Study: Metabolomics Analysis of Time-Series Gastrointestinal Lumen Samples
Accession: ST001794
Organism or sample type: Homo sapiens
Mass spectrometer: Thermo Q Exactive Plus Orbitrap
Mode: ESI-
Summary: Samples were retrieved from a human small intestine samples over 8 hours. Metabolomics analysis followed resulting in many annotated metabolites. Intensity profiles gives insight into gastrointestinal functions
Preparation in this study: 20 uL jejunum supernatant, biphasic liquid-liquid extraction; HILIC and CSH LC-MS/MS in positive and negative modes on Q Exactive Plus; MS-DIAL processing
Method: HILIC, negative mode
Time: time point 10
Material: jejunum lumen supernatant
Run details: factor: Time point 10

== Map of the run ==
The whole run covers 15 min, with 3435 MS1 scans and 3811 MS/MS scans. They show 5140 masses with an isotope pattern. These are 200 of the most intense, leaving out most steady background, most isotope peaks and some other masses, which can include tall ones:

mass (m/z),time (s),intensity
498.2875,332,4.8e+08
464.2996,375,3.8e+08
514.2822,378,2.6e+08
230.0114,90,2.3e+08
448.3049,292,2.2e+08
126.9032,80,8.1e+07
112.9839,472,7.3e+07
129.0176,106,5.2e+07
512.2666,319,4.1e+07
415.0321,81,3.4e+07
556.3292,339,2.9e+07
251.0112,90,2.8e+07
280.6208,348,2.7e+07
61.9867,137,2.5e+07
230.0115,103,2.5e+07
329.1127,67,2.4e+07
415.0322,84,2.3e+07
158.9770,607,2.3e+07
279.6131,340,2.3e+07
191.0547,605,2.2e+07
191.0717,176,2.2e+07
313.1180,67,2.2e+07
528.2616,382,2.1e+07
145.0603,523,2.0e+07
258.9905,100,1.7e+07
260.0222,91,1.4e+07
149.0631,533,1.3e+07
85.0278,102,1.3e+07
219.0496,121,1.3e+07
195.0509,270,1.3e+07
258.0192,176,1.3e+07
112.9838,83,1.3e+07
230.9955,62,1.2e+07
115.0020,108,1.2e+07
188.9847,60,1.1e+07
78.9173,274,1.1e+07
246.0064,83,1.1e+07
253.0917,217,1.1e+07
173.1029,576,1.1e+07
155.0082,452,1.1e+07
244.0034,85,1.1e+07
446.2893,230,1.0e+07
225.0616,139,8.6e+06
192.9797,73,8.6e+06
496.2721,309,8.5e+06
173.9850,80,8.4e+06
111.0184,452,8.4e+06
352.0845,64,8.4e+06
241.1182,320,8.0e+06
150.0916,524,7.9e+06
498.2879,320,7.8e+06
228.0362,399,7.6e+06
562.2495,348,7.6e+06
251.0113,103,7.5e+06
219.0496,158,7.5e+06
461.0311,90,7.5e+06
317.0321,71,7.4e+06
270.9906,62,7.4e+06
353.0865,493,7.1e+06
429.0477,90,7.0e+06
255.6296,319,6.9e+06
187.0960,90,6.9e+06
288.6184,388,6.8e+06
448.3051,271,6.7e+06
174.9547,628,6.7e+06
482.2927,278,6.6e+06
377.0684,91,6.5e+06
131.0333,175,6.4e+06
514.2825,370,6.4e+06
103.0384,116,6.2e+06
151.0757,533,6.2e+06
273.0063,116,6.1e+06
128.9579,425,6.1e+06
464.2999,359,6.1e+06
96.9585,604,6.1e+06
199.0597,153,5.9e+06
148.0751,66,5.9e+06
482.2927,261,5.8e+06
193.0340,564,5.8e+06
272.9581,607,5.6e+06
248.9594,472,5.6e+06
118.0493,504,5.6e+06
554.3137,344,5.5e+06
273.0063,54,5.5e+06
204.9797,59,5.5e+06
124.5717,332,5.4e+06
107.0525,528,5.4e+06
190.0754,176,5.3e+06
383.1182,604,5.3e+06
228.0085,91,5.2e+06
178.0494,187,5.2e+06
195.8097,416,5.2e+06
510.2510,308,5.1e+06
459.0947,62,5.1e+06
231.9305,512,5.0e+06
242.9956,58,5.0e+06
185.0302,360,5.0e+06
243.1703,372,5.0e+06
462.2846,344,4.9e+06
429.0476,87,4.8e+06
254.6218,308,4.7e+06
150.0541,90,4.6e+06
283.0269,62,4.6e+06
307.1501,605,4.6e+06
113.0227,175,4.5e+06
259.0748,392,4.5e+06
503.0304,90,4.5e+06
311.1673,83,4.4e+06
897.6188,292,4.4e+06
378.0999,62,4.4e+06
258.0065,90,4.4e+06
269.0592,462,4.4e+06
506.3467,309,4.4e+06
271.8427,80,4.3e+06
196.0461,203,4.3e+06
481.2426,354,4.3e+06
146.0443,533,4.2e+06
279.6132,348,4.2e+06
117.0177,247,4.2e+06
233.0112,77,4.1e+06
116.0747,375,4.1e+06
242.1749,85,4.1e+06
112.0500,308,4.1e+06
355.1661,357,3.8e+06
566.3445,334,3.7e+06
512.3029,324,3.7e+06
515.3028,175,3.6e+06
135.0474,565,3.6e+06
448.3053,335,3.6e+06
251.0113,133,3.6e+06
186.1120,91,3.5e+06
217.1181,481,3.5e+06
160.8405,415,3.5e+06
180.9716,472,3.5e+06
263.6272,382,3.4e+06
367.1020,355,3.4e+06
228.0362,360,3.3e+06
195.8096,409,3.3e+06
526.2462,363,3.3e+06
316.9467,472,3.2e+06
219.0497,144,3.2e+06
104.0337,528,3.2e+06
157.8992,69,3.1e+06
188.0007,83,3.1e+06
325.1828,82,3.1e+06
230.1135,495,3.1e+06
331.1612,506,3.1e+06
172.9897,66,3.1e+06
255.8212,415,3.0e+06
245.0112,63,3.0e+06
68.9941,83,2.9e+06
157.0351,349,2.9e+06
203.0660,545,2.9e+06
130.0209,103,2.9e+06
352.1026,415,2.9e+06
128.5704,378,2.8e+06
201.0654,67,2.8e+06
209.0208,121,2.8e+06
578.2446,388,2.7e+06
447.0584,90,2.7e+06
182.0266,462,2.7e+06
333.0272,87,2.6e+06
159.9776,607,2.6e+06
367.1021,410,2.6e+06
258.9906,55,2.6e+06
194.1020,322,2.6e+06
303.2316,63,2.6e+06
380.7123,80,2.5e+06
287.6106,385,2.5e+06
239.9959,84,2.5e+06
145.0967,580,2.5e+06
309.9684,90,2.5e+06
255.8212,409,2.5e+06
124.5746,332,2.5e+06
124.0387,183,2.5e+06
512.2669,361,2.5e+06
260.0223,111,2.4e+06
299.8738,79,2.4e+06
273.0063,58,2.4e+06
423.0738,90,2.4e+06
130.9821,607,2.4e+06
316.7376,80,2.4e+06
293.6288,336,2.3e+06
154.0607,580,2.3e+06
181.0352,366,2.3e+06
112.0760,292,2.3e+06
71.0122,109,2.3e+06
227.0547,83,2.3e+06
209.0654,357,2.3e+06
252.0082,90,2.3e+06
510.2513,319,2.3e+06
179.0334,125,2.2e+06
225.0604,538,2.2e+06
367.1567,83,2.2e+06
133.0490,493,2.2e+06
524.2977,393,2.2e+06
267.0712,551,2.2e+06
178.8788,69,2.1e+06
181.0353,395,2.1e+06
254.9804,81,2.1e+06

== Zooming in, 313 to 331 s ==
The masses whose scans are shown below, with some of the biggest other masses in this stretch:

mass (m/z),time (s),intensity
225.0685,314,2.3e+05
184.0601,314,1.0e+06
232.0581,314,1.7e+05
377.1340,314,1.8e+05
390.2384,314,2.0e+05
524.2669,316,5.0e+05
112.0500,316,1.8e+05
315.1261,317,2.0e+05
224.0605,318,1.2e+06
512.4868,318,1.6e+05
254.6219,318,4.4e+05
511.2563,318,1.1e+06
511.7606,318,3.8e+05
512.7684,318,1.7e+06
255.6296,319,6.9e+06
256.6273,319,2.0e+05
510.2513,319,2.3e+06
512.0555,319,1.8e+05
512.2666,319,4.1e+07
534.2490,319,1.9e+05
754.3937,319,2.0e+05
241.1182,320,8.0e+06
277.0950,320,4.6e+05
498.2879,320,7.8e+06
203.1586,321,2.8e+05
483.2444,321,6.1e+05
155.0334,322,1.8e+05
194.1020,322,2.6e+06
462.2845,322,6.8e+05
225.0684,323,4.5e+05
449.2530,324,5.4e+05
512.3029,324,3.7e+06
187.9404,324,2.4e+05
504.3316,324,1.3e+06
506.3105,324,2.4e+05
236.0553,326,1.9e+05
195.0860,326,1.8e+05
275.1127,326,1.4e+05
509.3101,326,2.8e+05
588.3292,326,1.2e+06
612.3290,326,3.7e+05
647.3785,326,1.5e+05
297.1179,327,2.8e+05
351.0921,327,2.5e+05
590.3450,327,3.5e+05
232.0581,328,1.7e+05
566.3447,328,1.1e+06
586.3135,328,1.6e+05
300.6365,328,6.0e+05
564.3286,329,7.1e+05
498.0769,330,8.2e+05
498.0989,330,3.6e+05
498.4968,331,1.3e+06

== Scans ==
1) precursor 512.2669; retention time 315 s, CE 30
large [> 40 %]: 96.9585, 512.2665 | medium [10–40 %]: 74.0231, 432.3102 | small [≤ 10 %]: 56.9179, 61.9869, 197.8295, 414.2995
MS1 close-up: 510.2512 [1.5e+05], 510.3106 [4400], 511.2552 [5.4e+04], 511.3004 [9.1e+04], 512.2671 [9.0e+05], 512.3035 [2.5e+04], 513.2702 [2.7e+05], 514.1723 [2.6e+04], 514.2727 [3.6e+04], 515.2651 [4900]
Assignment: Best structure, with high confidence: Sulfoglycolithocholic acid, CC(CCC(=O)NCC(=O)O)C1CCC2C3CCC4CC(OS(=O)(=O)O)CCC4(C)C3CCC12C (C26H43NO7S, [M-H]-).
Possible structures for C26H43NO7S [M-H]- (probability):
0.92 Sulfoglycolithocholic acid, CC(CCC(=O)NCC(=O)O)C1CCC2C3CCC4CC(OS(=O)(=O)O)CCC4(C)C3CCC12C
0.08 none of these
Fragment ions:
74.0231 = C2H4NO2- glycinate
96.9585 = HO4S- hydrogen sulfate
432.3102 = C26H42NO4- (loss of SO3)
512.2665 = C26H42NO7S- precursor

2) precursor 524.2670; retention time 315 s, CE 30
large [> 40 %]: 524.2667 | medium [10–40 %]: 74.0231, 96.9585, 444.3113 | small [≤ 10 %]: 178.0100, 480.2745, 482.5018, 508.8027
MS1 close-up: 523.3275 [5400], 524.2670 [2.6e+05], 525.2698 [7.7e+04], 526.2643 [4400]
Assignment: Best ion formula, uncertain: C27H42NO7S-.
Fragment ions:
74.0231 = C2H4NO2-
96.9585 = HO4S-
480.2745 = C26H42NO5S- (loss of CO2)
524.2667 = C27H42NO7S- precursor

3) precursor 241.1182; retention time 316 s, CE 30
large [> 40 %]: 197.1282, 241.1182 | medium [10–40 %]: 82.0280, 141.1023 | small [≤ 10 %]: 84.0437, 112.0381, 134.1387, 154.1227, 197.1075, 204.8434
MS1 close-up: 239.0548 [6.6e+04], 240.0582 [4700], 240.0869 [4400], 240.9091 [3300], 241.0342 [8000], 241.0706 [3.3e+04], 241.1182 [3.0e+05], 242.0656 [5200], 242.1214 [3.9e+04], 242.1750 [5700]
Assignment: Ion C11H17N2O4-, likely [M-H]- of C11H18N2O4; structure open.
Possible structures for C11H18N2O4 [M-H]- (probability):
0.41 Pyroglutamylleucine, CC(C)CC(NC(=O)C1CCC(=O)N1)C(=O)O
0.28 PyroglutamylIsoleucine, CCC(C)C(NC(=O)C1CCC(=O)N1)C(=O)O
0.05 2-[(5-oxopyrrolidine-2-carbonyl)amino]hexanoic acid, CCCCC(NC(=O)C1CCC(=O)N1)C(=O)O
0.26 none of these
Fragment ions:
141.1023 = C7H13N2O-
197.1282 = C10H17N2O2- (loss of CO2)
241.1182 = C11H17N2O4- precursor

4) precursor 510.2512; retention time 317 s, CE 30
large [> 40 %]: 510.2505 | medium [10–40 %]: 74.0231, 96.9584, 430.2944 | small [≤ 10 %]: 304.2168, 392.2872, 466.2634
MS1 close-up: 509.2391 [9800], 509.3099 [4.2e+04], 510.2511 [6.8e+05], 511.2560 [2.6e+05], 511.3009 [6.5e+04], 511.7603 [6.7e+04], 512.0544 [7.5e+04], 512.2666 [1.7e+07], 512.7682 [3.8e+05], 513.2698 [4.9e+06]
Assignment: Likely CC(CCC(=O)NCC(=O)O)C1CCC2C3CC=C4CC(OS(=O)(=O)O)CCC4(C)C3CCC12C (C26H41NO7S, [M-H]-).
Possible structures for C26H41NO7S [M-H]- (probability):
0.75 CC(CCC(=O)NCC(=O)O)C1CCC2C3CC=C4CC(OS(=O)(=O)O)CCC4(C)C3CCC12C
0.25 none of these
Fragment ions:
74.0231 = C2H4NO2- glycinate
96.9584 = HO4S- hydrogen sulfate
430.2944 = C26H40NO4- (loss of SO3)
510.2505 = C26H40NO7S- precursor

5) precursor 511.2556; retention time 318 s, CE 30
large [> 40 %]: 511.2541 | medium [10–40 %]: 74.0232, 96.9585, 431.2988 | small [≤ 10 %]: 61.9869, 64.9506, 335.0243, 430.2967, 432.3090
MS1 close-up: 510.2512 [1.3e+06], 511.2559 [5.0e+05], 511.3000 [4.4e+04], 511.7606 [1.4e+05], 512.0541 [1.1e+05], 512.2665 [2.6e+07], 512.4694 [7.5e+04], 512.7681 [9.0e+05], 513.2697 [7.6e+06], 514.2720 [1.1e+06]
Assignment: Best ion formula, uncertain: C26H40NO7S-. The selected precursor is its M+1 isotope peak.

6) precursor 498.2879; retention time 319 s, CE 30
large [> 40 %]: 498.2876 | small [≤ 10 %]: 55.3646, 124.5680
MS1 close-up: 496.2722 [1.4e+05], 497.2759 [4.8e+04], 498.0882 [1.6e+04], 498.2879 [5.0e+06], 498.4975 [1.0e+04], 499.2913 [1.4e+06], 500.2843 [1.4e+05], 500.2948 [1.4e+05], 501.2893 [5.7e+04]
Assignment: Best ion formula, uncertain: C26H44NO6S-. This scan alone may not settle the call.

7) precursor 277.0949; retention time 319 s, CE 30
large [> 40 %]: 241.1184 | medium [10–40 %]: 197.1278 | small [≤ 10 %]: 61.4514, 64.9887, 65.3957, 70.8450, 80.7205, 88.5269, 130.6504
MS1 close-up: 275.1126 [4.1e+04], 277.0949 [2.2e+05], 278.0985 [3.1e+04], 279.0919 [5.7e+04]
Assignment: Appears at about the same time as scan 3, and the two masses fit one molecule, C11H18N2O4, as [M-H]- there and [M+Cl]- here. The ion is then C11H18ClN2O4-.
Fragment ions:
197.1278 = C10H17N2O2- (loss of CHClO2)
241.1184 = C11H17N2O4- (loss of HCl)

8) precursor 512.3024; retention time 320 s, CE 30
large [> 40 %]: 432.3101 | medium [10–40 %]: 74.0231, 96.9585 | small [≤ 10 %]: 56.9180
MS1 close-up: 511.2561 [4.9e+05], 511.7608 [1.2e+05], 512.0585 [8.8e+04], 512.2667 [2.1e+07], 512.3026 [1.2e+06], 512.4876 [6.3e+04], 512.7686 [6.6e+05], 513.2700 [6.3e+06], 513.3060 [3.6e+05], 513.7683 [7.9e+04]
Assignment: Candidate ion formulas, none certain: C27H46NO6S- 0.68. Top candidate: [M-H]- of C27H47NO6S. Assuming C27H46NO6S-: fragments: 96.9585 HO4S-, 74.0231 C2H4NO2-. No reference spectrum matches. The spectrum may be mixed.

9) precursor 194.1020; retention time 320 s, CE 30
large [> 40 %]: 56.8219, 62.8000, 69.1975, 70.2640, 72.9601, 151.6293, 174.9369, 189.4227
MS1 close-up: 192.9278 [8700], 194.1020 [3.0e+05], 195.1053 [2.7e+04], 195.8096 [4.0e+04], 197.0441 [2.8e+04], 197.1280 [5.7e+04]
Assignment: Best ion formula, uncertain: C7H16NO5-. This scan alone may not settle the call. Some main peaks are unassigned, so the spectrum may be mixed.

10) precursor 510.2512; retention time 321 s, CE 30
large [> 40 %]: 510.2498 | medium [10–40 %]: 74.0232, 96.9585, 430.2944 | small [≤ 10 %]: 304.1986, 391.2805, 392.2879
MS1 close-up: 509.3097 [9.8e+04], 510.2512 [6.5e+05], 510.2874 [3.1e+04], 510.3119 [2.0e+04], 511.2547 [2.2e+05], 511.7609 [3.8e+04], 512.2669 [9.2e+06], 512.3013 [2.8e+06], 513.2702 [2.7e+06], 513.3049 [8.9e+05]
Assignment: Likely CC(CCC(=O)NCC(=O)O)C1CCC2C3CC=C4CC(OS(=O)(=O)O)CCC4(C)C3CCC12C (C26H41NO7S, [M-H]-).
Possible structures for C26H41NO7S [M-H]- (probability):
0.75 CC(CCC(=O)NCC(=O)O)C1CCC2C3CC=C4CC(OS(=O)(=O)O)CCC4(C)C3CCC12C
0.25 none of these
Fragment ions:
74.0232 = C2H4NO2- glycinate
96.9585 = HO4S- hydrogen sulfate
392.2879 = C24H40O4-•
430.2944 = C26H40NO4- (loss of SO3)
510.2498 = C26H40NO7S- precursor

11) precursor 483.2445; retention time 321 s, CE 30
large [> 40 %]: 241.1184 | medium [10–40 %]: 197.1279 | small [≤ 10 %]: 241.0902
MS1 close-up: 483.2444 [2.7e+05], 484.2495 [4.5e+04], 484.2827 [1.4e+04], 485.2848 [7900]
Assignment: Elutes with scan 3, and together they fit one molecule, C11H18N2O4, as [M-H]- there and [2M-H]- here. That would make the ion C22H35N4O8-.
Fragment ions:
197.1279 = C10H17N2O2-
241.1184 = C11H17N2O4-

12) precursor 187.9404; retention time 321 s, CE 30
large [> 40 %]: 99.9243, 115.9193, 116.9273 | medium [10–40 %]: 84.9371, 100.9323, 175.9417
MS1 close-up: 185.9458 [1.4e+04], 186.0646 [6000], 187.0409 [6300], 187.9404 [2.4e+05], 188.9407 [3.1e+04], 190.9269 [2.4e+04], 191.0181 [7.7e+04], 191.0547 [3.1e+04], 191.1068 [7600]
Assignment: Reads as inorganic or metal-containing ion.

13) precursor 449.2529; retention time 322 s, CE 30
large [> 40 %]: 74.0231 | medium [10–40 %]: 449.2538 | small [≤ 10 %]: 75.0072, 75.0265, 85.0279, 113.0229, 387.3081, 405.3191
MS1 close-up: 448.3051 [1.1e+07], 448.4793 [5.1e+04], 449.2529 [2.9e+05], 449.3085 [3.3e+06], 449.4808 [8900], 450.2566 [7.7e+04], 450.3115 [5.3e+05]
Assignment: By mass alone: 75.0072 C2H3O3-, 74.0231 C2H4NO2-. Formula: undetermined. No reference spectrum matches. The spectrum may be mixed.

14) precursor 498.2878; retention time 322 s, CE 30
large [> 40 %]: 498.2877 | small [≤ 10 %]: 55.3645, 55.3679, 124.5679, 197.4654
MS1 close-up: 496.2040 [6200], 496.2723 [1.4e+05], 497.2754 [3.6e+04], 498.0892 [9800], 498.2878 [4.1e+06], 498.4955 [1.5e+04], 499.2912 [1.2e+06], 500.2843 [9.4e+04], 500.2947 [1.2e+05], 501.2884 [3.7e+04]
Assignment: Best ion formula, uncertain: C26H44NO6S-. This scan alone may not settle the call.

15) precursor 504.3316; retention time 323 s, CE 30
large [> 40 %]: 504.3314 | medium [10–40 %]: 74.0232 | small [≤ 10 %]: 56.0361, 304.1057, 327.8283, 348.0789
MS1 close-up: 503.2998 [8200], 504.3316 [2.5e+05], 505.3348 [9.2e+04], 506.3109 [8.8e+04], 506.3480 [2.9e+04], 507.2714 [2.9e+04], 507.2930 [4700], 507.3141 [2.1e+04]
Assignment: Best ion formula, uncertain: C29H46NO6-.
Possible structures for C29H47NO6 [M-H]- (probability):
0.04 CC(=O)OC1CC2CC(C)(O)CCC2(C)C2CCC3(C)C(C(C)CCC(=O)NCC(=O)O)CCC3C12
0.03 CC(C=CCC(C)C1CCC2C3C(O)CC4CC(O)CCC4(C)C3CC(O)C12C)C(=O)NCC(=O)O (in silico)
0.03 CCC(=O)OC1CC2C(CCC3CC(O)CCC32C)C2CCC(C(C)CCC(=O)NCC(=O)O)C12C
0.90 none of these
Fragment ions:
74.0232 = C2H4NO2-
504.3314 = C29H46NO6- precursor

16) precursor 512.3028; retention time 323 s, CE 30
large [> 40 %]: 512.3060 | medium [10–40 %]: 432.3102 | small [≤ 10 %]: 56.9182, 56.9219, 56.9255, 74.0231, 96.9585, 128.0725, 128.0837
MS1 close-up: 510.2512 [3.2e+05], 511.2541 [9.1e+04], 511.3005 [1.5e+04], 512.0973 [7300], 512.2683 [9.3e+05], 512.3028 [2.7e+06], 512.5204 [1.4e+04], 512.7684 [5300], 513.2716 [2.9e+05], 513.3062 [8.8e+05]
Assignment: By mass alone: 74.0231 C2H4NO2-. Candidate ion formulas, none certain: C27H46NO6S- 0.41. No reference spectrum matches.

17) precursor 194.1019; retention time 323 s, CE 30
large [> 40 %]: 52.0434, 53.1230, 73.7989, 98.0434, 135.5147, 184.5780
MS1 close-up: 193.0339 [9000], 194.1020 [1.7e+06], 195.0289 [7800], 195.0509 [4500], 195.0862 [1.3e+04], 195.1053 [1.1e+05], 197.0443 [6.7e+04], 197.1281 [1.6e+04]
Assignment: Best ion formula, uncertain: C7H16NO5-. This scan alone may not settle the call. Some main peaks are unassigned, so the spectrum may be mixed.

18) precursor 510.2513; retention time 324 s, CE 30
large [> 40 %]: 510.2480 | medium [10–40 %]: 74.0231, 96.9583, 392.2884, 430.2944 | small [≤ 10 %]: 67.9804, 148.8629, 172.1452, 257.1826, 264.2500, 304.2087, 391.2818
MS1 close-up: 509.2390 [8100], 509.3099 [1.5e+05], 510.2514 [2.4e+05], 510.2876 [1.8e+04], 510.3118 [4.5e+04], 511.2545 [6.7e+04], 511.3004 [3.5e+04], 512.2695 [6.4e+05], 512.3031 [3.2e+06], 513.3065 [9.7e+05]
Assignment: Likely CC(CCC(=O)NCC(=O)O)C1CCC2C3CC=C4CC(OS(=O)(=O)O)CCC4(C)C3CCC12C (C26H41NO7S, [M-H]-). Class: Steroids and steroid derivatives.
Possible structures for C26H41NO7S [M-H]- (probability):
0.72 CC(CCC(=O)NCC(=O)O)C1CCC2C3CC=C4CC(OS(=O)(=O)O)CCC4(C)C3CCC12C
0.28 none of these
Fragment ions:
74.0231 = C2H4NO2- glycinate
96.9583 = HO4S- hydrogen sulfate
391.2818 = C24H39O4-
392.2884 = C24H40O4-•
430.2944 = C26H40NO4- (loss of SO3)
510.2480 = C26H40NO7S- precursor

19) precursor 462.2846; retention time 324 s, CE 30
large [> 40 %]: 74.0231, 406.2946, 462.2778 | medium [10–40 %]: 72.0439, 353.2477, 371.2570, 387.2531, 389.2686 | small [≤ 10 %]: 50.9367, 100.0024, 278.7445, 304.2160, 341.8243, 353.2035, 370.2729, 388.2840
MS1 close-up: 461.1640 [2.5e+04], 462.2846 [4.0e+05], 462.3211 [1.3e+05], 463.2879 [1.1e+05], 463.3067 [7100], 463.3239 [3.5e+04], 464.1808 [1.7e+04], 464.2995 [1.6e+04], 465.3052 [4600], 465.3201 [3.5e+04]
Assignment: Neutral losses: C2H2O3 to 388.2840. By mass alone: 100.0024 C3H2NO3-, 74.0231 C2H4NO2-, 72.0439 C3H6NO-. Formula: undetermined. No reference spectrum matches.

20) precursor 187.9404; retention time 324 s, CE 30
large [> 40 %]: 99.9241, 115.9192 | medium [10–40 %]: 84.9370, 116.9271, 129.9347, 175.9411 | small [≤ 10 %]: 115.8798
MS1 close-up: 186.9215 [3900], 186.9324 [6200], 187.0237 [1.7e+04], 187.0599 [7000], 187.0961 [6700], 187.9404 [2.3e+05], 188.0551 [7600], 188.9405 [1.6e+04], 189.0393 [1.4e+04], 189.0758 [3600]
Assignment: Reads as inorganic or metal-containing ion.

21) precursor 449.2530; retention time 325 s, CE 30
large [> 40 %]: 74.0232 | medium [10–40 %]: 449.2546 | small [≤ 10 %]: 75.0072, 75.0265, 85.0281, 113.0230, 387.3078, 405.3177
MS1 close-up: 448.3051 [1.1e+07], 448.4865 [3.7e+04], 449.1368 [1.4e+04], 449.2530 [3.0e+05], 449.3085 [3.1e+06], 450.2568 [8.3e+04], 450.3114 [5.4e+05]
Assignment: By mass alone: 74.0232 C2H4NO2-. Formula: undetermined. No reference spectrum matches. The spectrum may be mixed.

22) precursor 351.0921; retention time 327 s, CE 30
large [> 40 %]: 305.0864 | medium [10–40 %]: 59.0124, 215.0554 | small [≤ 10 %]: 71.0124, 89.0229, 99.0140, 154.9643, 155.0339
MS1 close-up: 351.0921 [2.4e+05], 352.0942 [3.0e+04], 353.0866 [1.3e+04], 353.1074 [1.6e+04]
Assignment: Best ion formula, uncertain: C13H19O11-.
Fragment ions:
59.0124 = C2H3O2-
71.0124 = C3H3O2-
89.0229 = C3H5O3-
155.0339 = C7H7O4-
305.0864 = C12H17O9- (loss of CH2O2)

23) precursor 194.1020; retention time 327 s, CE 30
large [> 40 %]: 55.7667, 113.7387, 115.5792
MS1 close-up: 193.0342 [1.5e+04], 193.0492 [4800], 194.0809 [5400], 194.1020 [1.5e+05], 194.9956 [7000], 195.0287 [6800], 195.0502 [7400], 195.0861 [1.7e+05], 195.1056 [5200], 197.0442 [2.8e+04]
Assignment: Best ion formula, uncertain: C7H16NO5-. This scan alone may not settle the call. Some main peaks are unassigned, so the spectrum may be mixed.

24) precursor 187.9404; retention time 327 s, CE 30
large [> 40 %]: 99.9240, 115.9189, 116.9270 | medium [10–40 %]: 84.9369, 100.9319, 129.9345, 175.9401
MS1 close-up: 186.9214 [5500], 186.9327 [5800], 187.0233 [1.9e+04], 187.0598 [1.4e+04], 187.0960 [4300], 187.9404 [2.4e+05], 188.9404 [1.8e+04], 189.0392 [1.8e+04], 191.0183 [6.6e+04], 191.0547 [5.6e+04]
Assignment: Reads as inorganic or metal-containing ion.

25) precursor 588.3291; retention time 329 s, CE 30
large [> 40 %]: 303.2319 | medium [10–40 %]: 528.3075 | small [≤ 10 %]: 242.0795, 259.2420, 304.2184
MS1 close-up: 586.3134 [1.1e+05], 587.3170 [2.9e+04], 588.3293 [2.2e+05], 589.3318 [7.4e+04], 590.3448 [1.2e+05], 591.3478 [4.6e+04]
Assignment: Best ion formula, uncertain: C27H52NNaO9P-. Another ion of the same compound would help confirm this.
Fragment ions:
259.2420 = C19H31-

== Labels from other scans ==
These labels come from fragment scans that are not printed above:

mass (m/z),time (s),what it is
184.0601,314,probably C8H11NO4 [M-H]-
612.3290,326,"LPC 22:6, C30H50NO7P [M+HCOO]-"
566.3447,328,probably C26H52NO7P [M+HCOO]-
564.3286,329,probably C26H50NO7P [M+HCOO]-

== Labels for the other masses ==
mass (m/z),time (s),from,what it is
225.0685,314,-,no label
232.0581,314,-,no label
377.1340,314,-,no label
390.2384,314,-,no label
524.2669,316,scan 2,tentatively C27H42NO7S-
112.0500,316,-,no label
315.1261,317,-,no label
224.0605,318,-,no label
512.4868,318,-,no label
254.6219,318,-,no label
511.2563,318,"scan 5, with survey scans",probably an isotope peak of 510.2513
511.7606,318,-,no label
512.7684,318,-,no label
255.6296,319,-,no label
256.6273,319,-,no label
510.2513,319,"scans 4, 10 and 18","likely CC(CCC(=O)NCC(=O)O)C1CCC2C3CC=C4CC(OS(=O)(=O)O)CCC4(C)C3CCC12C, C26H41NO7S [M-H]-"
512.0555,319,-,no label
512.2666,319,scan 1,"Sulfoglycolithocholic acid, C26H43NO7S [M-H]-"
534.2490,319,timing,probably [M+Na-2H]- of the molecule that gives 512.2666 (Sulfoglycolithocholic acid)
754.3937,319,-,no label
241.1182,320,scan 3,probably C11H18N2O4 [M-H]-
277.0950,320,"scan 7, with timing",probably [M+Cl]- of the molecule that gives 241.1182 (C11H18N2O4)
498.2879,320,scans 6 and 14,tentatively C26H44NO6S-
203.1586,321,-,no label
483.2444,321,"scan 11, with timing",probably [2M-H]- of the molecule that gives 241.1182 (C11H18N2O4)
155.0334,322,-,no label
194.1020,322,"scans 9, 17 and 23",tentatively C7H16NO5- (the spectrum may be mixed)
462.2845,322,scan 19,no label
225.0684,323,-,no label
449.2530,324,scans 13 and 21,no label
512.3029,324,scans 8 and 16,no label
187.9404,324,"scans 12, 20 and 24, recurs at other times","probably an inorganic or metal-containing ion (perhaps background, or a peak's tail)"
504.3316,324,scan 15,tentatively C29H46NO6-
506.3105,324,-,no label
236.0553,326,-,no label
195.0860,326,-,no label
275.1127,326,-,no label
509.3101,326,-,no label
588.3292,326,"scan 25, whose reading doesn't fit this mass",no label
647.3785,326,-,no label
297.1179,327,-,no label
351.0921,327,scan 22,tentatively C13H19O11-
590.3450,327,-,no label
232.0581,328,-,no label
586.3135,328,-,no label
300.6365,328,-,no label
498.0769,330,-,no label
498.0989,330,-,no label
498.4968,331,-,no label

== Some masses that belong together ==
- At 319 s, 2 masses probably come from one molecule, Sulfoglycolithocholic acid (C26H43NO7S): 512.2666 [M-H]- and 534.2490 [M+Na-2H]-.
- At 320 s, 3 masses probably come from one molecule, C11H18N2O4: 241.1182 [M-H]-, 277.0950 [M+Cl]- and 483.2444 [2M-H]-.